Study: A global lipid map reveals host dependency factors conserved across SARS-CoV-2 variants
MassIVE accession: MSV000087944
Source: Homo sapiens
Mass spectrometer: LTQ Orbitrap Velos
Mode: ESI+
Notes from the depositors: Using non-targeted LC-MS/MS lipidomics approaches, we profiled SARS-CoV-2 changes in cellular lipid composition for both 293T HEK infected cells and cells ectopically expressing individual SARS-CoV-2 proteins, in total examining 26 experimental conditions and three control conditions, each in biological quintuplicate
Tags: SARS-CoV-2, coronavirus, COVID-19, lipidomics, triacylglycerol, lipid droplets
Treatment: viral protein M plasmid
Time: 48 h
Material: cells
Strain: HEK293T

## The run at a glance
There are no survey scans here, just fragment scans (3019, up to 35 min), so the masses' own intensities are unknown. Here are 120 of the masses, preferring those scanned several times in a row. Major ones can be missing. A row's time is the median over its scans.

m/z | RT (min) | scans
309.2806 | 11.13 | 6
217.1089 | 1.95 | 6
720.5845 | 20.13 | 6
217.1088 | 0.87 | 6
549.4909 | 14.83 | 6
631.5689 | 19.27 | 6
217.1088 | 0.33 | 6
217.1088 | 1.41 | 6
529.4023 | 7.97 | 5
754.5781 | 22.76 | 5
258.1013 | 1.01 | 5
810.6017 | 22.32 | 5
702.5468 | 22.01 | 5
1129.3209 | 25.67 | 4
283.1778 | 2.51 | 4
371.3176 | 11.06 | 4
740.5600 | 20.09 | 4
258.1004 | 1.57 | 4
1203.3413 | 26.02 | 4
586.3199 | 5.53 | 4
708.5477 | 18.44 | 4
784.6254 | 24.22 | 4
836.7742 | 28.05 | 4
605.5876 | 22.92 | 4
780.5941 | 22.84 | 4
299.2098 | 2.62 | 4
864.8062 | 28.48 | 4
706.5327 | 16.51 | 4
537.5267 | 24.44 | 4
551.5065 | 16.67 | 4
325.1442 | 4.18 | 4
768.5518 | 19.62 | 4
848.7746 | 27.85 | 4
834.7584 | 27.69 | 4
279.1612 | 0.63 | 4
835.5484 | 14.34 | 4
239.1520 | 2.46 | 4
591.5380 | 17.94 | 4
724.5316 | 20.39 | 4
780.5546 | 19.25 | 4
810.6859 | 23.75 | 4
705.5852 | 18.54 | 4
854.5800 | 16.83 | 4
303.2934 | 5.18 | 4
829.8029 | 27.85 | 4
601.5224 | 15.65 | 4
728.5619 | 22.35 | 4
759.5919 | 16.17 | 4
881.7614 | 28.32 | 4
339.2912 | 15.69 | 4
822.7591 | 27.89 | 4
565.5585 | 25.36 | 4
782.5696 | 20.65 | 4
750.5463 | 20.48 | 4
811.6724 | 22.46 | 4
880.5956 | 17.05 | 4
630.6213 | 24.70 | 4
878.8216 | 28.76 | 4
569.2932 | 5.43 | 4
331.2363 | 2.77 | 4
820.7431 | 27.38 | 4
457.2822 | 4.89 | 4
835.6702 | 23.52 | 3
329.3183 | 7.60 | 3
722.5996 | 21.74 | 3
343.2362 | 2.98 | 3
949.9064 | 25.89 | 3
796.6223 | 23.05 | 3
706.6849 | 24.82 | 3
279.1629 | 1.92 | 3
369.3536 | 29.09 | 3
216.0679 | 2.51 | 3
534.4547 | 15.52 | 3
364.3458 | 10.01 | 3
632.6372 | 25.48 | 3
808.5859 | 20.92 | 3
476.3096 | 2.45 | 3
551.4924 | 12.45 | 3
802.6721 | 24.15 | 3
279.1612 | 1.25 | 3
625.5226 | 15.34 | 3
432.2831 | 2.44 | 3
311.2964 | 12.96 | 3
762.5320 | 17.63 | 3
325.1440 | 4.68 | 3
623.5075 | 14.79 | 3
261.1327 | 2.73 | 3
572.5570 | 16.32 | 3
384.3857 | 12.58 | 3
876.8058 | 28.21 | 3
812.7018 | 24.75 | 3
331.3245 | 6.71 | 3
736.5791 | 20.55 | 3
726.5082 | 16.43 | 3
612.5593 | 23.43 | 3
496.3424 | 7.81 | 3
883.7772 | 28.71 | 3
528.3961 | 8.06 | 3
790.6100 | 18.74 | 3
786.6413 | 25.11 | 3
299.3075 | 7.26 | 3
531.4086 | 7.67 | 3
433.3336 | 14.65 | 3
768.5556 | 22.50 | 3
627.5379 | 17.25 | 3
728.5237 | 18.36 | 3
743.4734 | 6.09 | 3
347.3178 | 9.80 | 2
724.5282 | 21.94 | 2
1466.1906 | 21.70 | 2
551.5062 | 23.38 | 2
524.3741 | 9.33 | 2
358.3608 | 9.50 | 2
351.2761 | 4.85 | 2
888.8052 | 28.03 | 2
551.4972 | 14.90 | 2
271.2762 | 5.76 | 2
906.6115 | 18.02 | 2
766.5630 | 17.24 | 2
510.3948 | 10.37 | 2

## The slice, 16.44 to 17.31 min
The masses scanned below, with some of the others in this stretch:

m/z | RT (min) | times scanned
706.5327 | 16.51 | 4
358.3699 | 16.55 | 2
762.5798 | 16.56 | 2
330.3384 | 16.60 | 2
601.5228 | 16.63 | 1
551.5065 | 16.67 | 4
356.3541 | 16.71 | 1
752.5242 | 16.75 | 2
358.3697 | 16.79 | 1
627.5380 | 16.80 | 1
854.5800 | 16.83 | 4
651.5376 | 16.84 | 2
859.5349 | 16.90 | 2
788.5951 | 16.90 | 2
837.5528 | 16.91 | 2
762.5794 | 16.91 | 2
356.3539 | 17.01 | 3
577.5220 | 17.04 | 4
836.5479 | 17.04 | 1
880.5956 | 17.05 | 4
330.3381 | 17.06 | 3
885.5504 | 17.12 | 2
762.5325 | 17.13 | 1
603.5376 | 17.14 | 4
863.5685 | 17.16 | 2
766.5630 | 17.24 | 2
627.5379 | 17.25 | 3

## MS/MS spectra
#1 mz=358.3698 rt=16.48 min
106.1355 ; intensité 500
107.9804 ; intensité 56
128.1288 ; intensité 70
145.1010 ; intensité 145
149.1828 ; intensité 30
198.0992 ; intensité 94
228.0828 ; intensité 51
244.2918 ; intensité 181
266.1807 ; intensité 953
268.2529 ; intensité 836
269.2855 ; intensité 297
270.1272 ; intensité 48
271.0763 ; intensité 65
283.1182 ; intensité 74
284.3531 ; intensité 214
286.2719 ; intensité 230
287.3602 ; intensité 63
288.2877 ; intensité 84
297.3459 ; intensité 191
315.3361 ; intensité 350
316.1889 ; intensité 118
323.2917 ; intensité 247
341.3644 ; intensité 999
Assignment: Ion formula probably C22H48NO2+. This scan alone may not settle the call.

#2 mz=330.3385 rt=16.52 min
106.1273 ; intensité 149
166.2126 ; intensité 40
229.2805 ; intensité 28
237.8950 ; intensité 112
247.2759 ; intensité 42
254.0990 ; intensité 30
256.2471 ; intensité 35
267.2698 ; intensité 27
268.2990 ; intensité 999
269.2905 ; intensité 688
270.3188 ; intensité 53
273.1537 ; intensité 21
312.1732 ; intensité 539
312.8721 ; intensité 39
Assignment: Ion formula C20H44NO2+; adduct and structure open. This scan alone may not settle the call. Some main peaks are unassigned, so the spectrum may be mixed.

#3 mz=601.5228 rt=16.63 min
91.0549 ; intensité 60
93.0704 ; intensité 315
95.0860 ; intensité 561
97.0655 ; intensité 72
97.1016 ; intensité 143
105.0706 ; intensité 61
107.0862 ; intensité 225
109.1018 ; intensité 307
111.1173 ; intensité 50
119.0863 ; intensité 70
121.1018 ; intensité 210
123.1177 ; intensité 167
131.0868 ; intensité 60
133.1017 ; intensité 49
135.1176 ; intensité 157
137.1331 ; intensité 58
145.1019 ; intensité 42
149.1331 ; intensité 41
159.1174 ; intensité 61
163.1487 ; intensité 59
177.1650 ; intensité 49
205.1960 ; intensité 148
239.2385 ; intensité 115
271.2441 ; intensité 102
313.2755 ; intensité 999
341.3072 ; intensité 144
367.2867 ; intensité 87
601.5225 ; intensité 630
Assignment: Ion formula probably C39H69O4+.
Annotated peaks:
- 91.0549 = C7H7+
- 93.0704 = C7H9+
- 95.0860 = C7H11+
- 97.0655 = C6H9O+
- 97.1016 = C7H13+
- 105.0706 = C8H9+
- 107.0862 = C8H11+
- 109.1018 = C8H13+
- 111.1173 = C8H15+
- 119.0863 = C9H11+
- 121.1018 = C9H13+
- 123.1177 = C9H15+
- 131.0868 = C10H11+
- 133.1017 = C10H13+
- 135.1176 = C10H15+
- 137.1331 = C10H17+
- 145.1019 = C11H13+
- 149.1331 = C11H17+
- 159.1174 = C12H15+
- 163.1487 = C12H19+
- 177.1650 = C13H21+
- 205.1960 = C15H25+
- 239.2385 = C16H31O+
- 271.2441 = C20H31+
- 313.2755 = C19H37O3+
- 341.3072 = C21H41O3+
- 367.2867 = C22H39O4+
- 601.5225 = C39H69O4+ precursor

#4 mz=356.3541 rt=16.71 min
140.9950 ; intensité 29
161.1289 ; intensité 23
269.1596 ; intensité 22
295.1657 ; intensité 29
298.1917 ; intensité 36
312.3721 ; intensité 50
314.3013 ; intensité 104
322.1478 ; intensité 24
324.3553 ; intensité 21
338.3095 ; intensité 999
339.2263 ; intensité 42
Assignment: Ion formula C22H46NO2+; adduct and structure open. Some main peaks are unassigned, so the spectrum may be mixed.

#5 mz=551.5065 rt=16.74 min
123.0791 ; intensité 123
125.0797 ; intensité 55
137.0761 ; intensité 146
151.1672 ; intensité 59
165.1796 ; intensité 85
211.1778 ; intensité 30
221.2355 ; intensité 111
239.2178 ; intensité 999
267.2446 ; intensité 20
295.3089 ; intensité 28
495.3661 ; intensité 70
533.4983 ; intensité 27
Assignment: Ion formula C35H67O4+; adduct and structure open. This scan alone may not settle the call. Some main peaks are unassigned, so the spectrum may be mixed.

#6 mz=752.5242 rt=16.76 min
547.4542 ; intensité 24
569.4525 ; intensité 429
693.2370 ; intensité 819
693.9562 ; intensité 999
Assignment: Ion formula probably C40H76NNaO8P+. Some main peaks are unassigned, so the spectrum may be mixed.

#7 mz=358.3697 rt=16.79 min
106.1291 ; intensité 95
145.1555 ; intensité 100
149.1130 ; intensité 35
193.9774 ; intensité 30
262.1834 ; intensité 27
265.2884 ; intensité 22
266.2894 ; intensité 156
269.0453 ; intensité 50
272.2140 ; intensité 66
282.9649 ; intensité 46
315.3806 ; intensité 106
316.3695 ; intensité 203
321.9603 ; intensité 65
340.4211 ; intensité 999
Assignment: Ion formula probably C22H48NO2+.

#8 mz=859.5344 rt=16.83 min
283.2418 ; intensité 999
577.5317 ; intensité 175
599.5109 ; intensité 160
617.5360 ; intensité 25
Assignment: Likely formula C43H81O13P ([M+Na]+, ion C43H81NaO13P+). This scan alone may not settle the call. Estimated probability 0.76.

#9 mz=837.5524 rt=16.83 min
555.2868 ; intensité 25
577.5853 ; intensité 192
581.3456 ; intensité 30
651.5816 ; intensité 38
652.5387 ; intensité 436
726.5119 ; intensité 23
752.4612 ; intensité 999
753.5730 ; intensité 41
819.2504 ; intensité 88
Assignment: Comes out with scan 8, and the two masses fit one molecule, C43H81O13P, as [M+Na]+ there and [M+H]+ here. Going by this scan only: Ion formula probably C46H79NO10P+. The selected precursor is its M+1 isotope peak.

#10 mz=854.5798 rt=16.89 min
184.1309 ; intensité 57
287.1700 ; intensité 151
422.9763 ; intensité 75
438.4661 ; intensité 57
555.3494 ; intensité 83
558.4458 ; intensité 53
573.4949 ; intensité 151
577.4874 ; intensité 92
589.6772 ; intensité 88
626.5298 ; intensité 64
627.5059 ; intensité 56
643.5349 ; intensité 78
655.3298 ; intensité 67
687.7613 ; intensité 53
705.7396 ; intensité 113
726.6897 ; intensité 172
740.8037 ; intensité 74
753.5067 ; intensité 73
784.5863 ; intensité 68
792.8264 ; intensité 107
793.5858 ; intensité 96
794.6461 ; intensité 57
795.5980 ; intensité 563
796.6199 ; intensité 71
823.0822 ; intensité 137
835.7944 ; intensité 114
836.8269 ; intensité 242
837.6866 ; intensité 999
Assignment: Appears at about the same time as scan 8, and together they fit one molecule, C43H81O13P, as [M+Na]+ there and [M+NH4]+ here. That would make the ion C43H85NO13P+.

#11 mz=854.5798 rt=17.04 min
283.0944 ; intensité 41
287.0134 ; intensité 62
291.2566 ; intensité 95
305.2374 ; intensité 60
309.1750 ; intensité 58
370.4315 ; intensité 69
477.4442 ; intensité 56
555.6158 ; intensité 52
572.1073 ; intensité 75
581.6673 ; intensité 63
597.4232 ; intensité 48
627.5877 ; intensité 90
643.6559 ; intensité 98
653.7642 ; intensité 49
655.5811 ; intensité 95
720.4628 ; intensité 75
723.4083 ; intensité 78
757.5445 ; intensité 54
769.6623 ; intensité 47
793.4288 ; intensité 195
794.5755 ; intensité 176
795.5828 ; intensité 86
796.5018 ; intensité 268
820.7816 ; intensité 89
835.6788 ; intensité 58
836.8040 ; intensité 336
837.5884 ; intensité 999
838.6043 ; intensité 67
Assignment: This mass peaks at the same time as that of scan 8, and the two masses fit one molecule, C43H81O13P, as [M+Na]+ there and [M+NH4]+ here. The ion is then C43H85NO13P+.

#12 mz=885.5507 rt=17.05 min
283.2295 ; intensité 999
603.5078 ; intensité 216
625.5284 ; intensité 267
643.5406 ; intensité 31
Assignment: Ion formula probably C45H83NaO13P+. This scan alone may not settle the call.

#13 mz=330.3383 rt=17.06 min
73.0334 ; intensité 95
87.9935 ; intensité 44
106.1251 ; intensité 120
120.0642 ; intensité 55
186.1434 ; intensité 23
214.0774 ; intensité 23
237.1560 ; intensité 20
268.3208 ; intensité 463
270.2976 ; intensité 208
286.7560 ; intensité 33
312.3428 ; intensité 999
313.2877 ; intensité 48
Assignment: Ion formula probably C20H44NO2+. Some main peaks are unassigned, so the spectrum may be mixed.

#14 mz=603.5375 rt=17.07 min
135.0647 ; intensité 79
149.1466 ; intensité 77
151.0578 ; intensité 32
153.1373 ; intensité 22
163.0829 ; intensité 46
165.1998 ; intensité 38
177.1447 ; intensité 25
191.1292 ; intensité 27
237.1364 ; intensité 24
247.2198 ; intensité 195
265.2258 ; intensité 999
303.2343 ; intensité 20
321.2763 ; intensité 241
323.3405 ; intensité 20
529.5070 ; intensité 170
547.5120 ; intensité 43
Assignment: Ion formula C39H71O4+; adduct and structure open. This scan alone may not settle the call. Some main peaks are unassigned, so the spectrum may be mixed.

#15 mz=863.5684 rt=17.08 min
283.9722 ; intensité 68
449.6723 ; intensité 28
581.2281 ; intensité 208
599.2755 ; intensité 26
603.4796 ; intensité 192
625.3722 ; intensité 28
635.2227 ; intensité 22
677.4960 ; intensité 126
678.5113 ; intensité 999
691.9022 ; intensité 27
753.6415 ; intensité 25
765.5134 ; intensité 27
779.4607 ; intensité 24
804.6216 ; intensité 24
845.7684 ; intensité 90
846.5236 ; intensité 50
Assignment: Ion formula probably C45H84O13P+. This ion alone may not settle the call. Estimated probability 0.68.
Annotated peaks:
- 603.4796 = C34H68O6P+
- 678.5113 = C40H70O8+•

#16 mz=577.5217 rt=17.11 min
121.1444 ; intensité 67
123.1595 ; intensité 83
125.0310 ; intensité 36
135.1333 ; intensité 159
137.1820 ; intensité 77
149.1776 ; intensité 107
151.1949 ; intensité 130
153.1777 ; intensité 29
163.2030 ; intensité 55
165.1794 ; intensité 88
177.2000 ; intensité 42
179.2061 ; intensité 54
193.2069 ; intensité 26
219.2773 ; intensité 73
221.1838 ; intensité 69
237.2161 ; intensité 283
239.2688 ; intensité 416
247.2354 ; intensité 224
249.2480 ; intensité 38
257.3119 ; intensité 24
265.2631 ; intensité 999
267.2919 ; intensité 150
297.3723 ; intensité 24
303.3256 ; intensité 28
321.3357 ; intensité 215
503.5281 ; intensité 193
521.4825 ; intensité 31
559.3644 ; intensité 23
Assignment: Ion formula C37H69O4+; adduct and structure open. This scan alone may not settle the call. Some main peaks are unassigned, so the spectrum may be mixed.

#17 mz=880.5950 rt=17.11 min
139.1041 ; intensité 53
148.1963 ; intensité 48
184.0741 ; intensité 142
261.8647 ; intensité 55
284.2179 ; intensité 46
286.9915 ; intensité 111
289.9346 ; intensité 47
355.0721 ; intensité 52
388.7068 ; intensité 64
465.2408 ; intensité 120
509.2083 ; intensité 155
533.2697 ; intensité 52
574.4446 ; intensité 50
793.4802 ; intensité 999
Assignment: Ion formula probably C45H87NO13P+. This scan alone may not settle the call.

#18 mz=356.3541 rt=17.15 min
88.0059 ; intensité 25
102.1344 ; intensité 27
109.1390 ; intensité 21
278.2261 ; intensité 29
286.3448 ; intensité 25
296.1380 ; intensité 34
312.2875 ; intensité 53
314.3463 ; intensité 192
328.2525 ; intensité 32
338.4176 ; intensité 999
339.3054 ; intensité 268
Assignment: Ion formula C22H46NO2+; adduct and structure open. Some main peaks are unassigned, so the spectrum may be mixed.

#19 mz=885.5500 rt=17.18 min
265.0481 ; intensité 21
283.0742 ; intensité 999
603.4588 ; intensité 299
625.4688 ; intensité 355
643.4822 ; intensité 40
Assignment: Ion formula probably C45H83NaO13P+. This scan alone may not settle the call. Estimated probability 0.72.
Annotated peaks:
- 603.4588 = C37H64O4P+

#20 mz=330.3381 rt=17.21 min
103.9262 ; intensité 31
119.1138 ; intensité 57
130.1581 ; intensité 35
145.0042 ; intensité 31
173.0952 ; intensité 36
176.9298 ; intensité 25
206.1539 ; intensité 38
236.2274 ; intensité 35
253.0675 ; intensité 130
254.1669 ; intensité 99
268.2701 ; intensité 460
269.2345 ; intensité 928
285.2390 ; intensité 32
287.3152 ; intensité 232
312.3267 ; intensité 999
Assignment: Ion formula C20H44NO2+; adduct and structure open. Some main peaks are unassigned, so the spectrum may be mixed.

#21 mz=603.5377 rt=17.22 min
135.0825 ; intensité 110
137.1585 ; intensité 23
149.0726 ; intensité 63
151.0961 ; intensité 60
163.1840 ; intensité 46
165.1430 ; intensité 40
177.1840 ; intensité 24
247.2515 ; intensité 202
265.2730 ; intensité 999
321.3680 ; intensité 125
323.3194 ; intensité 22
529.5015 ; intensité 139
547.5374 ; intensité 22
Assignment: Ion formula probably C39H71O4+. This scan alone may not settle the call. Some main peaks are unassigned, so the spectrum may be mixed.

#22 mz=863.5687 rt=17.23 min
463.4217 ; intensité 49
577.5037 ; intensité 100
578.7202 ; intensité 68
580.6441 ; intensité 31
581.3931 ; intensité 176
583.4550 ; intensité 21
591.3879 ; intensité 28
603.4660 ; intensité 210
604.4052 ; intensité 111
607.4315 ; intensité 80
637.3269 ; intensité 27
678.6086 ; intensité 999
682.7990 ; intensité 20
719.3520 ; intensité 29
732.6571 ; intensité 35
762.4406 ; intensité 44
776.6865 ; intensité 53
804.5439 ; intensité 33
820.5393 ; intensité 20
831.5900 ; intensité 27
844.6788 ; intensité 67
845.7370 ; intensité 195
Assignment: Ion formula probably C45H84O13P+. This ion alone may not settle the call.

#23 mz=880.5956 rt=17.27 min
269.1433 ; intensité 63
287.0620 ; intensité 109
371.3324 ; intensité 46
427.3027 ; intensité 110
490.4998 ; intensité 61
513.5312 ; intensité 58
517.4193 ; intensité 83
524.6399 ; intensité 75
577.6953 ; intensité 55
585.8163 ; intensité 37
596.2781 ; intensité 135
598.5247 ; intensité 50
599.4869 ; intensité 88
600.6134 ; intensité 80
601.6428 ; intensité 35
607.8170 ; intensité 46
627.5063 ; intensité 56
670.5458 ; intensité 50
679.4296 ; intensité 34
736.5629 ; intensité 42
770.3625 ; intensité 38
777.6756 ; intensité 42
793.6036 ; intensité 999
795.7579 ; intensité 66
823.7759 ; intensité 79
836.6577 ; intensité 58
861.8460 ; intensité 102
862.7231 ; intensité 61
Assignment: Ion formula probably C45H87NO13P+. This scan alone may not settle the call.

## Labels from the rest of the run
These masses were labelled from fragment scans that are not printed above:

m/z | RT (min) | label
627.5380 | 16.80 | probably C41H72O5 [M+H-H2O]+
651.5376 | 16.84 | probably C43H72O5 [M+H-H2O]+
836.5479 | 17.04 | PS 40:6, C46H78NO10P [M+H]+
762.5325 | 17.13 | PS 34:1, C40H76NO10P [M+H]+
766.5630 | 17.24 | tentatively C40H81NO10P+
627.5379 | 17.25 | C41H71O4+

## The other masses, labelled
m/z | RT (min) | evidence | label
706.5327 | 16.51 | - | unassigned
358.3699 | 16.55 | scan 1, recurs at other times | tentatively C22H48NO2+ (perhaps background, or a peak's tail)
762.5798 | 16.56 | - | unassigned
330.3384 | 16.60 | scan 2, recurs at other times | probably C20H44NO2+ (the spectrum may be mixed) (perhaps background, or a peak's tail)
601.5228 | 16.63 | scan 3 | tentatively C39H69O4+
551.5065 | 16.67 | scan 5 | probably C35H67O4+ (the spectrum may be mixed)
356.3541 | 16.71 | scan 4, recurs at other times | probably C22H46NO2+ (the spectrum may be mixed) (perhaps background, or a peak's tail)
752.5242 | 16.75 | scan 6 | tentatively C40H76NNaO8P+ (the spectrum may be mixed)
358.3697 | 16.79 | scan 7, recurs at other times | tentatively C22H48NO2+ (perhaps background, or a peak's tail)
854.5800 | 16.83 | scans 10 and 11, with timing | probably [M+NH4]+ of the molecule that gives 859.5349 (C43H81O13P)
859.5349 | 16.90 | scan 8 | probably C43H81O13P [M+Na]+
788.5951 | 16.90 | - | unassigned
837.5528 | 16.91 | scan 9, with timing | probably [M+H]+ of the molecule that gives 859.5349 (C43H81O13P)
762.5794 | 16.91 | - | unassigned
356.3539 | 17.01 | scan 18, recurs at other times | probably C22H46NO2+ (the spectrum may be mixed) (perhaps background, or a peak's tail)
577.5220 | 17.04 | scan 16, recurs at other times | probably C37H69O4+ (the spectrum may be mixed) (perhaps background, or a peak's tail)
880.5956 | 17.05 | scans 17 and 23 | tentatively C45H87NO13P+
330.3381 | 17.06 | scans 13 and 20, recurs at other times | tentatively C20H44NO2+ (the spectrum may be mixed) (perhaps background, or a peak's tail)
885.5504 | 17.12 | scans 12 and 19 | tentatively C45H83NaO13P+
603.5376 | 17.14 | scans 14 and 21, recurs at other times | probably C39H71O4+ (the spectrum may be mixed) (perhaps background, or a peak's tail)
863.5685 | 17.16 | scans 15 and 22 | tentatively C45H84O13P+

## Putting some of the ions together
- At 16.90 min, 3 masses probably come from one molecule, C43H81O13P: 859.5349 [M+Na]+, 837.5528 [M+H]+ and 854.5800 [M+NH4]+.